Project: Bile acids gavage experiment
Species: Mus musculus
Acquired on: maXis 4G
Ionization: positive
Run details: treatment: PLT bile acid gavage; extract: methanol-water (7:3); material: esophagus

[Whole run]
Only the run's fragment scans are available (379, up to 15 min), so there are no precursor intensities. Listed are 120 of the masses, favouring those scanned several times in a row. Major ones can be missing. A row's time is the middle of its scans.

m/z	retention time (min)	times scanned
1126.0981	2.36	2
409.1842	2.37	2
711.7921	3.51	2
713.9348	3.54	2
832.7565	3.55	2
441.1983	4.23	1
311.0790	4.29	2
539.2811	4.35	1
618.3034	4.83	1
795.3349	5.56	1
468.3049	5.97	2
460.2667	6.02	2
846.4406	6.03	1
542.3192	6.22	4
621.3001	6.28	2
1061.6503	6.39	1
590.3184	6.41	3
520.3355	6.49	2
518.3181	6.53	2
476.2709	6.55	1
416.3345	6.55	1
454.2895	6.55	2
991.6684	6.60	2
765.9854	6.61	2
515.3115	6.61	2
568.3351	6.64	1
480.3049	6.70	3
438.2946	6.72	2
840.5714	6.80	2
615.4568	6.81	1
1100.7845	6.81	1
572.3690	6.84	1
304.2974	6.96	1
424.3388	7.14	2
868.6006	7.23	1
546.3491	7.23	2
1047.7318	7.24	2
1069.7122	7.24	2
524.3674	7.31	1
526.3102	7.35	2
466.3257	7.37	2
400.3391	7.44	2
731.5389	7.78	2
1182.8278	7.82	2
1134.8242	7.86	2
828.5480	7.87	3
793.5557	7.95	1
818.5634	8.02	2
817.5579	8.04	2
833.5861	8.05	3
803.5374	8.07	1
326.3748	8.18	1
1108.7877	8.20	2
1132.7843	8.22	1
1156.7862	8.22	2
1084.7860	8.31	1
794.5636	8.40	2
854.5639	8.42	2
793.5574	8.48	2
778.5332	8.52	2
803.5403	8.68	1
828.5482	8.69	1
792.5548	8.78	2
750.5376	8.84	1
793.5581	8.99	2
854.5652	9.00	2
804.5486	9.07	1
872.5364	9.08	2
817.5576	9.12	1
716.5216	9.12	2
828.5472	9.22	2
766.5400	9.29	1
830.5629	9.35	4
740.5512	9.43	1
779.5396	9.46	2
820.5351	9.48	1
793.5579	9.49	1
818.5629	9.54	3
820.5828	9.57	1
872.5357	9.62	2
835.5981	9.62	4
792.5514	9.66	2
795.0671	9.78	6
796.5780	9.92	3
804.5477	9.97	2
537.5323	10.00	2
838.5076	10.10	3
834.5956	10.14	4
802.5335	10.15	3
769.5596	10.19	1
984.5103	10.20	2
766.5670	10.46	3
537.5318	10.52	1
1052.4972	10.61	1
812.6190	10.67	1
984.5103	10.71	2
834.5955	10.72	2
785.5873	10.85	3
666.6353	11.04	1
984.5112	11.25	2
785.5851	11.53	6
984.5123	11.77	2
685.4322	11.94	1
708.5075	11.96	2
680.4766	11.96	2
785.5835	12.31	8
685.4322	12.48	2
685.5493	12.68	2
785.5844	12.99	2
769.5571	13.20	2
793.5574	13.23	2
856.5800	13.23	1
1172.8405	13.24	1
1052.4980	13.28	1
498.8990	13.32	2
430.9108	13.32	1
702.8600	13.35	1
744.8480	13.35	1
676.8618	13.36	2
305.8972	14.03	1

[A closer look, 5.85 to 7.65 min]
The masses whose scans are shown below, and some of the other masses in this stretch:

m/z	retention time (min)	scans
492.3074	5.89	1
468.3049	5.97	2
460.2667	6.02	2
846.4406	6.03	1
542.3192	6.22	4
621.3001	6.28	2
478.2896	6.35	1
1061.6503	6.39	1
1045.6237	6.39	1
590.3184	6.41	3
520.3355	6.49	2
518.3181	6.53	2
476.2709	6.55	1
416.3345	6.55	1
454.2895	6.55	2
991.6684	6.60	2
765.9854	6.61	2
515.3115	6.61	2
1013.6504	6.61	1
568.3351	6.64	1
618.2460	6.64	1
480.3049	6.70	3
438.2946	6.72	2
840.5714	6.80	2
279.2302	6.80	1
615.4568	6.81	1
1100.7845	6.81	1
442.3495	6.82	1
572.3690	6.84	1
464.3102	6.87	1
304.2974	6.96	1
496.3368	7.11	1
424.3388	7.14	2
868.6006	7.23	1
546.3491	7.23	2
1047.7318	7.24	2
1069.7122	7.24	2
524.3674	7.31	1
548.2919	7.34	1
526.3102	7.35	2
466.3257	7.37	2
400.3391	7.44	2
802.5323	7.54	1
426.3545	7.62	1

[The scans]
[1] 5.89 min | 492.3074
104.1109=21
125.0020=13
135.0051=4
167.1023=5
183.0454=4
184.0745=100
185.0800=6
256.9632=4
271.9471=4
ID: Ion C24H47NO7P+, likely [M+H]+ of C24H46NO7P; structure open. Estimated probability 0.83. Class: Glycerophospholipids.
Fragment ions:
  183.0454 C12H7O2+

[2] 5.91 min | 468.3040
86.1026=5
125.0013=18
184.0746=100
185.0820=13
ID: Composition C22H47NO7P+; not identified further. Estimated probability 1.00. Class: Glycerophospholipids.
Fragment ions:
  185.0820 C9H13O4+
  125.0013 C2H6O4P+

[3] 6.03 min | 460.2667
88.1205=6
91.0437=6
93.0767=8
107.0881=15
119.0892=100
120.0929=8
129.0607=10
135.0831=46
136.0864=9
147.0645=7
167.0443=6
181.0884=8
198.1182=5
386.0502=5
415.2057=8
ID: Best ion formula, uncertain: C26H38NO6+. A better scan would help confirm this. Some main peaks are unassigned, so the spectrum may be mixed.

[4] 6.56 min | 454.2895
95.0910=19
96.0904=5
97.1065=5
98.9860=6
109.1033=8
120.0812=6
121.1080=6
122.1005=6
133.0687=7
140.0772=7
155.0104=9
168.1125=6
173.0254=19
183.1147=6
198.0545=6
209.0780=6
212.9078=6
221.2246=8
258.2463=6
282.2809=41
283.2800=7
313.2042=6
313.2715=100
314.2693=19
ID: Lipid: LPE 16:0 (C21H44NO7P, [M+H]+).
Fragment ions:
  314.2693 C18H36NO3+
  282.2809 C18H36NO+
  183.1147 C7H20O3P+
  155.0104 C3H8O5P+
  120.0812 C8H10N+

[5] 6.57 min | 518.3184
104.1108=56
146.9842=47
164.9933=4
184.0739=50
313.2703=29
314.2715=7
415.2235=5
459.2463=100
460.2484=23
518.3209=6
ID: [M+Na]+ of LPC 16:0, C24H50NO7P. Estimated probability 0.95.
Fragment ions:
  518.3209 C24H50NNaO7P+ precursor
  459.2463 C21H41NaO7P+
  415.2235 C19H37NaO6P+
  164.9933 C2H7NaO5P+
  146.9842 C4H4O4P+

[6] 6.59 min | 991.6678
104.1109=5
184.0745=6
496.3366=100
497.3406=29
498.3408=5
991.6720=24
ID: Elutes with scan 5, and together they fit one molecule, C24H50NO7P, as [M+Na]+ there and [2M+H]+ here. The ion is then C48H101N2O14P2+.

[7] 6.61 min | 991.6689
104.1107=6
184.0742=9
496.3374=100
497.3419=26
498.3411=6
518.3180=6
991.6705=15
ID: Appears at about the same time as scan 5, and the two masses fit one molecule, C24H50NO7P, as [M+Na]+ there and [2M+H]+ here. So this ion is probably C48H101N2O14P2+.

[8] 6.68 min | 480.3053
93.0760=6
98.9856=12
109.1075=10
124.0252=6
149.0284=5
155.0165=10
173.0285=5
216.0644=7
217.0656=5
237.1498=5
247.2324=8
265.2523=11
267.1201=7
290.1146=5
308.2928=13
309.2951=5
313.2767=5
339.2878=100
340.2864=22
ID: [M+H]+ of LPE 18:1, C23H46NO7P (rule-based lipid annotation).
Fragment ions:
  340.2864 C20H38NO3+
  339.2878 C21H39O3+
  265.2523 C18H33O+
  237.1498 C14H21O3+

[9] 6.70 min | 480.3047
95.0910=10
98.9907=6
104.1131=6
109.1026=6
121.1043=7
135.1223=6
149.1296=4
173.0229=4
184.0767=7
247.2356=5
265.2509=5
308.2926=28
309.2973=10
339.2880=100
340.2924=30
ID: Composition C23H47NO7P+; not identified further. Estimated probability 0.97. Class: Glycerophospholipids. A better scan would help confirm this.
Fragment ions:
  339.2880 C21H39O3+
  265.2509 C18H33O+
  109.1026 C8H13+

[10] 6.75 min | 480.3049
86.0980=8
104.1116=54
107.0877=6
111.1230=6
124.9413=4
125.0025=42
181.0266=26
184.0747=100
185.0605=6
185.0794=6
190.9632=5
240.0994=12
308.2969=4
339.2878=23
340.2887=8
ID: Composition C23H47NO7P+; not identified further. Estimated probability 1.00. Class: Glycerophospholipids.
Fragment ions:
  339.2878 C21H39O3+
  308.2969 C20H38NO+
  240.0994 C8H19NO5P+
  185.0605 C12H9O2+
  181.0266 C5H10O5P+

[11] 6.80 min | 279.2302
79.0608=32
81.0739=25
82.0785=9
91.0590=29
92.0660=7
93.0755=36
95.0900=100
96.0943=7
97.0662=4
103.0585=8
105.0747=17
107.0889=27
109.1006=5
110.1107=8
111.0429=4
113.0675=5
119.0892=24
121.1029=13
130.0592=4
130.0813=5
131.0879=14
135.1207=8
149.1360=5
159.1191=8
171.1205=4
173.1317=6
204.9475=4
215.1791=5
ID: Ion C18H31O2+, likely [M+H]+ of C18H30O2; structure open. Some main peaks are unassigned, so the spectrum may be mixed.

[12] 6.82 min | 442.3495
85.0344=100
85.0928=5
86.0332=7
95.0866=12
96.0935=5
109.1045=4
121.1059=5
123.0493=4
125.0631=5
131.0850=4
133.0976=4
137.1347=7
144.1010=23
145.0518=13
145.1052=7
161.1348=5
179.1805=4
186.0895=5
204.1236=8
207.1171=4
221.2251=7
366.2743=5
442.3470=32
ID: Best ion formula, uncertain: C25H48NO5+. Another ion of the same compound would help confirm this. Some main peaks are unassigned, so the spectrum may be mixed.

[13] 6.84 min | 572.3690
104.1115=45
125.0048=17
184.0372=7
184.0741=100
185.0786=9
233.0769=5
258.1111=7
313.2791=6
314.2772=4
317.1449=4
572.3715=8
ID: Tentatively the lipid LPC 22:4 (C30H54NO7P, [M+H]+). A better scan would help confirm this. Estimated probability 0.67.
Fragment ions:
  572.3715 C30H55NO7P+ precursor
  184.0372 C4H11NO5P+

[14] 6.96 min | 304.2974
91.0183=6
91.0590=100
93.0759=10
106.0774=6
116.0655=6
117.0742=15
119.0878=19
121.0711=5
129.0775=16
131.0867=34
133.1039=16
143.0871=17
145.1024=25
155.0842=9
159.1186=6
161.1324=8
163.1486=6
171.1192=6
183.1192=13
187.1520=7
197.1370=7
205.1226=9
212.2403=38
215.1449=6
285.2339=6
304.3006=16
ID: Composition C21H38N+; not identified further. Some main peaks are unassigned, so the spectrum may be mixed.

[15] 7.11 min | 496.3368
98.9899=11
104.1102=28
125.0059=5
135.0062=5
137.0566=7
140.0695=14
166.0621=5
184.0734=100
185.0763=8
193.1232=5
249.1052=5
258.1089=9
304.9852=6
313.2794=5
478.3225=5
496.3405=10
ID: Best ion formula, uncertain: C24H51NO7P+. Estimated probability 0.89. Class: Glycerophospholipids. Another ion of the same compound would help confirm this.
Fragment ions:
  496.3405 C24H51NO7P+ precursor
  258.1089 C8H21NO6P+
  193.1232 C12H17O2+
  166.0621 C5H13NO3P+

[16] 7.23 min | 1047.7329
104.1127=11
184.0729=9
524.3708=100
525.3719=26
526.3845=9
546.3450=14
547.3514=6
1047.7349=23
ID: Composition C52H109N2O14P2+; not identified further. Some main peaks are unassigned, so the spectrum may be mixed.

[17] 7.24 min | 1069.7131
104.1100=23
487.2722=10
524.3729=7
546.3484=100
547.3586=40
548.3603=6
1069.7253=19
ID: Composition C52H108N2NaO14P2+; not identified further. Another ion of the same compound would help confirm this. Some main peaks are unassigned, so the spectrum may be mixed.

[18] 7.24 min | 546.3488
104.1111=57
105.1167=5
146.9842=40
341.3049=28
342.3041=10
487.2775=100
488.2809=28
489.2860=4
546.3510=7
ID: C26H54NO7P, seen as [M+Na]+: LPC 18:0. Compound class: lysophosphatidylcholine.
Fragment ions:
  546.3510 C26H54NNaO7P+ precursor
  487.2775 C23H45NaO7P+
  341.3049 C21H41O3+
  146.9842 C4H4O4P+

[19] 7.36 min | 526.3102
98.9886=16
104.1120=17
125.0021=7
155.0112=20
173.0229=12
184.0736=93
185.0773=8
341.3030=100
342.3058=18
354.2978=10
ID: Tentatively the lipid LPS 18:0 (C24H48NO9P, [M+H]+). Estimated probability 0.58.
Fragment ions:
  341.3030 C21H41O3+
  155.0112 C3H8O5P+

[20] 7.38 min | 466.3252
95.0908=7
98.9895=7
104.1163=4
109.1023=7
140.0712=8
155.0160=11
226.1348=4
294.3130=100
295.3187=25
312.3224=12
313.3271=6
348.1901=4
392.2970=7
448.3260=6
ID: Best ion formula, uncertain: C23H49NO6P+. Another ion of the same compound would help confirm this.

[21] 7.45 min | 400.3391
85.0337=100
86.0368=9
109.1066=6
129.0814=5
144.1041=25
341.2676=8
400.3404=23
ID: Composition C23H46NO4+; not identified further. A better scan would help confirm this. Some main peaks are unassigned, so the spectrum may be mixed.

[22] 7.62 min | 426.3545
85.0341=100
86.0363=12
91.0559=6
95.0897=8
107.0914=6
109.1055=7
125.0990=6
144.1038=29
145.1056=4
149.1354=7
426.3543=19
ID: Composition C25H48NO4+; not identified further. Some main peaks are unassigned, so the spectrum may be mixed.

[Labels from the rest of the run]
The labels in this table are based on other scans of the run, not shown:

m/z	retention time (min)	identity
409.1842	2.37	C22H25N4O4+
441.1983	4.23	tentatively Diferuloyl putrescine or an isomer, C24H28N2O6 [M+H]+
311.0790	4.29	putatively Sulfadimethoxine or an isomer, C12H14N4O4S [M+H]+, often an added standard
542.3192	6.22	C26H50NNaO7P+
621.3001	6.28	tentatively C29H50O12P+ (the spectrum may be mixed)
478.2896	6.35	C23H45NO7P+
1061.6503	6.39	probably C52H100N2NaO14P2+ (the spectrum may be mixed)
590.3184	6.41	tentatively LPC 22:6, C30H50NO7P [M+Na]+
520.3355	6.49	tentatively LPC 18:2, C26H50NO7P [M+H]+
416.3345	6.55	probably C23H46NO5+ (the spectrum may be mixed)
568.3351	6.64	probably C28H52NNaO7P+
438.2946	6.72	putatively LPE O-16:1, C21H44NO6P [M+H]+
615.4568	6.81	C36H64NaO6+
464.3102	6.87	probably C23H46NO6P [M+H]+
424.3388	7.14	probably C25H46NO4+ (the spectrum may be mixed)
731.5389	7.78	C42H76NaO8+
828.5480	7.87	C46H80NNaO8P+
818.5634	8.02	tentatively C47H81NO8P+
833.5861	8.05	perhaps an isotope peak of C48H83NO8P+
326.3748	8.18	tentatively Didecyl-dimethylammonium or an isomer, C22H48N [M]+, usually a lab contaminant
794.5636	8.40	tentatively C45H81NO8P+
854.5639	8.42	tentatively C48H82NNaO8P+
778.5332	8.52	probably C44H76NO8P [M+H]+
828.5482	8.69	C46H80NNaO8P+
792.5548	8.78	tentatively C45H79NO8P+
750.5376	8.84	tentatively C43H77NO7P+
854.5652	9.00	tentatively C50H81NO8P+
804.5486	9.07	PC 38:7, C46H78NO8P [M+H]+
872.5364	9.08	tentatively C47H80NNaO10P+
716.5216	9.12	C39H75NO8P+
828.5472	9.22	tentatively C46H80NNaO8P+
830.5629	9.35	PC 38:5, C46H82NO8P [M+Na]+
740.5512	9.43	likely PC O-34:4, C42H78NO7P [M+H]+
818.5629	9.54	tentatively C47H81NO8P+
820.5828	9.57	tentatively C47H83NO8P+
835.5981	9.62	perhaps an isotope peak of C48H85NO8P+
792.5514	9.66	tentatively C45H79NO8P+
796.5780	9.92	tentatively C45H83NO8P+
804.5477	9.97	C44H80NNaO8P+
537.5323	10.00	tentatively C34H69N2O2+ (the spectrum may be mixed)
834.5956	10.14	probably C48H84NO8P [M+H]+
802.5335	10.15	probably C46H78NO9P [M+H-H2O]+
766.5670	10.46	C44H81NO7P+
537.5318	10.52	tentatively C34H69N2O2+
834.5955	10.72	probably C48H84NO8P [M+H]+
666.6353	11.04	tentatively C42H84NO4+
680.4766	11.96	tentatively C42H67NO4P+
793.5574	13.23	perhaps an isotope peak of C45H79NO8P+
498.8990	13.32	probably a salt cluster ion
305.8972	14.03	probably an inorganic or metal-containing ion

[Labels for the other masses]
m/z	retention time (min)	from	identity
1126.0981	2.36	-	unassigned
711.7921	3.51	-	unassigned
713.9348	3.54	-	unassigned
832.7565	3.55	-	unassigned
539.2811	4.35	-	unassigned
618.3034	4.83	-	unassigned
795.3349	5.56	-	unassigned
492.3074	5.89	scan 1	probably C24H46NO7P [M+H]+
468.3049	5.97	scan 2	C22H47NO7P+
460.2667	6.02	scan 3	tentatively C26H38NO6+ (the spectrum may be mixed)
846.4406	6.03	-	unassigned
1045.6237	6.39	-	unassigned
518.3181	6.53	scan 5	LPC 16:0, C24H50NO7P [M+Na]+
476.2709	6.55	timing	probably [M+Na]+ of the molecule that gives 454.2895 (LPE 16:0)
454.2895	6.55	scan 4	LPE 16:0, C21H44NO7P [M+H]+
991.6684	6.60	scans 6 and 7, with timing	probably [2M+H]+ of the molecule that gives 518.3181 (LPC 16:0)
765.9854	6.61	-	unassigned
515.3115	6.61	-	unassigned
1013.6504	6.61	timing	probably [2M+Na]+ of the molecule that gives 518.3181 (LPC 16:0)
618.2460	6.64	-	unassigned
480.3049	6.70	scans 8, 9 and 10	LPE 18:1, C23H46NO7P [M+H]+
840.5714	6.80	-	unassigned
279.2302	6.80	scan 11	probably C18H30O2 [M+H]+ (the spectrum may be mixed)
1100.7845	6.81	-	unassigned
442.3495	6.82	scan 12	tentatively C25H48NO5+ (the spectrum may be mixed)
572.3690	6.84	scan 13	tentatively LPC 22:4, C30H54NO7P [M+H]+
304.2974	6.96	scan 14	probably C21H38N+ (the spectrum may be mixed)
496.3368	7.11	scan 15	tentatively C24H51NO7P+
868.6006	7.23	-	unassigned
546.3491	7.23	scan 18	putatively LPC 18:0, C26H54NO7P [M+Na]+
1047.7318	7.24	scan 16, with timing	probably [2M+H]+ of the molecule that gives 546.3491 (putatively LPC 18:0)
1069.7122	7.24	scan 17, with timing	probably [2M+Na]+ of the molecule that gives 546.3491 (putatively LPC 18:0)
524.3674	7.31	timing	probably [M+H]+ of the molecule that gives 546.3491 (putatively LPC 18:0)
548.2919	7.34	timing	probably [M+Na]+ of the molecule that gives 526.3102 (tentatively LPS 18:0)
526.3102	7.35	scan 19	tentatively LPS 18:0, C24H48NO9P [M+H]+
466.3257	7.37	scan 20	tentatively C23H49NO6P+
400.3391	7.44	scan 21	probably C23H46NO4+ (the spectrum may be mixed)
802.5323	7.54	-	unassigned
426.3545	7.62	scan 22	probably C25H48NO4+ (the spectrum may be mixed)
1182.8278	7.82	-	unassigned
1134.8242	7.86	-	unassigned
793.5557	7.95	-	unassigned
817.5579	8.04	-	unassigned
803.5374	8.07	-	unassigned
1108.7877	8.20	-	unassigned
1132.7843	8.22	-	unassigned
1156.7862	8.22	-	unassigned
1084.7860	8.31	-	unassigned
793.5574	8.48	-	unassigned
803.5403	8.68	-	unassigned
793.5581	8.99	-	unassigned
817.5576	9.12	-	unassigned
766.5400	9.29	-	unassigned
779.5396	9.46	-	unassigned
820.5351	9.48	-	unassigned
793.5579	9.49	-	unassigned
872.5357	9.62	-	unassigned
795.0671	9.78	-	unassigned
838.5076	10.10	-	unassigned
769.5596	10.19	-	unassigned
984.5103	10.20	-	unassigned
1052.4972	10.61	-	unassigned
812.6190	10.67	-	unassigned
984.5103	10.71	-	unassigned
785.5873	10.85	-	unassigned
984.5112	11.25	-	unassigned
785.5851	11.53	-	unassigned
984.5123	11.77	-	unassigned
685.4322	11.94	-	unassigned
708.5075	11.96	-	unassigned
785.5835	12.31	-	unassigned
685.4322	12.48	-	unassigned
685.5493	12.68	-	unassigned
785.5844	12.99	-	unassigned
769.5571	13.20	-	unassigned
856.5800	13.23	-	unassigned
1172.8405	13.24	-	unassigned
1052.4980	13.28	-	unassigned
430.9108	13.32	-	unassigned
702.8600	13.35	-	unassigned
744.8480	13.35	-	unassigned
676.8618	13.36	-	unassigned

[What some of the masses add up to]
- At 6.53 min, 3 masses probably come from one molecule, LPC 16:0 (C24H50NO7P): 518.3181 [M+Na]+, 991.6684 [2M+H]+ and 1013.6504 [2M+Na]+.
- At 6.55 min, 2 masses probably come from one molecule, LPE 16:0 (C21H44NO7P): 454.2895 [M+H]+ and 476.2709 [M+Na]+.
- At 7.23 min, 4 masses probably come from one molecule, putatively LPC 18:0 (C26H54NO7P): 546.3491 [M+Na]+, 524.3674 [M+H]+, 1047.7318 [2M+H]+ and 1069.7122 [2M+Na]+.
- At 7.35 min, 2 masses probably come from one molecule, tentatively LPS 18:0 (C24H48NO9P): 526.3102 [M+H]+ and 548.2919 [M+Na]+.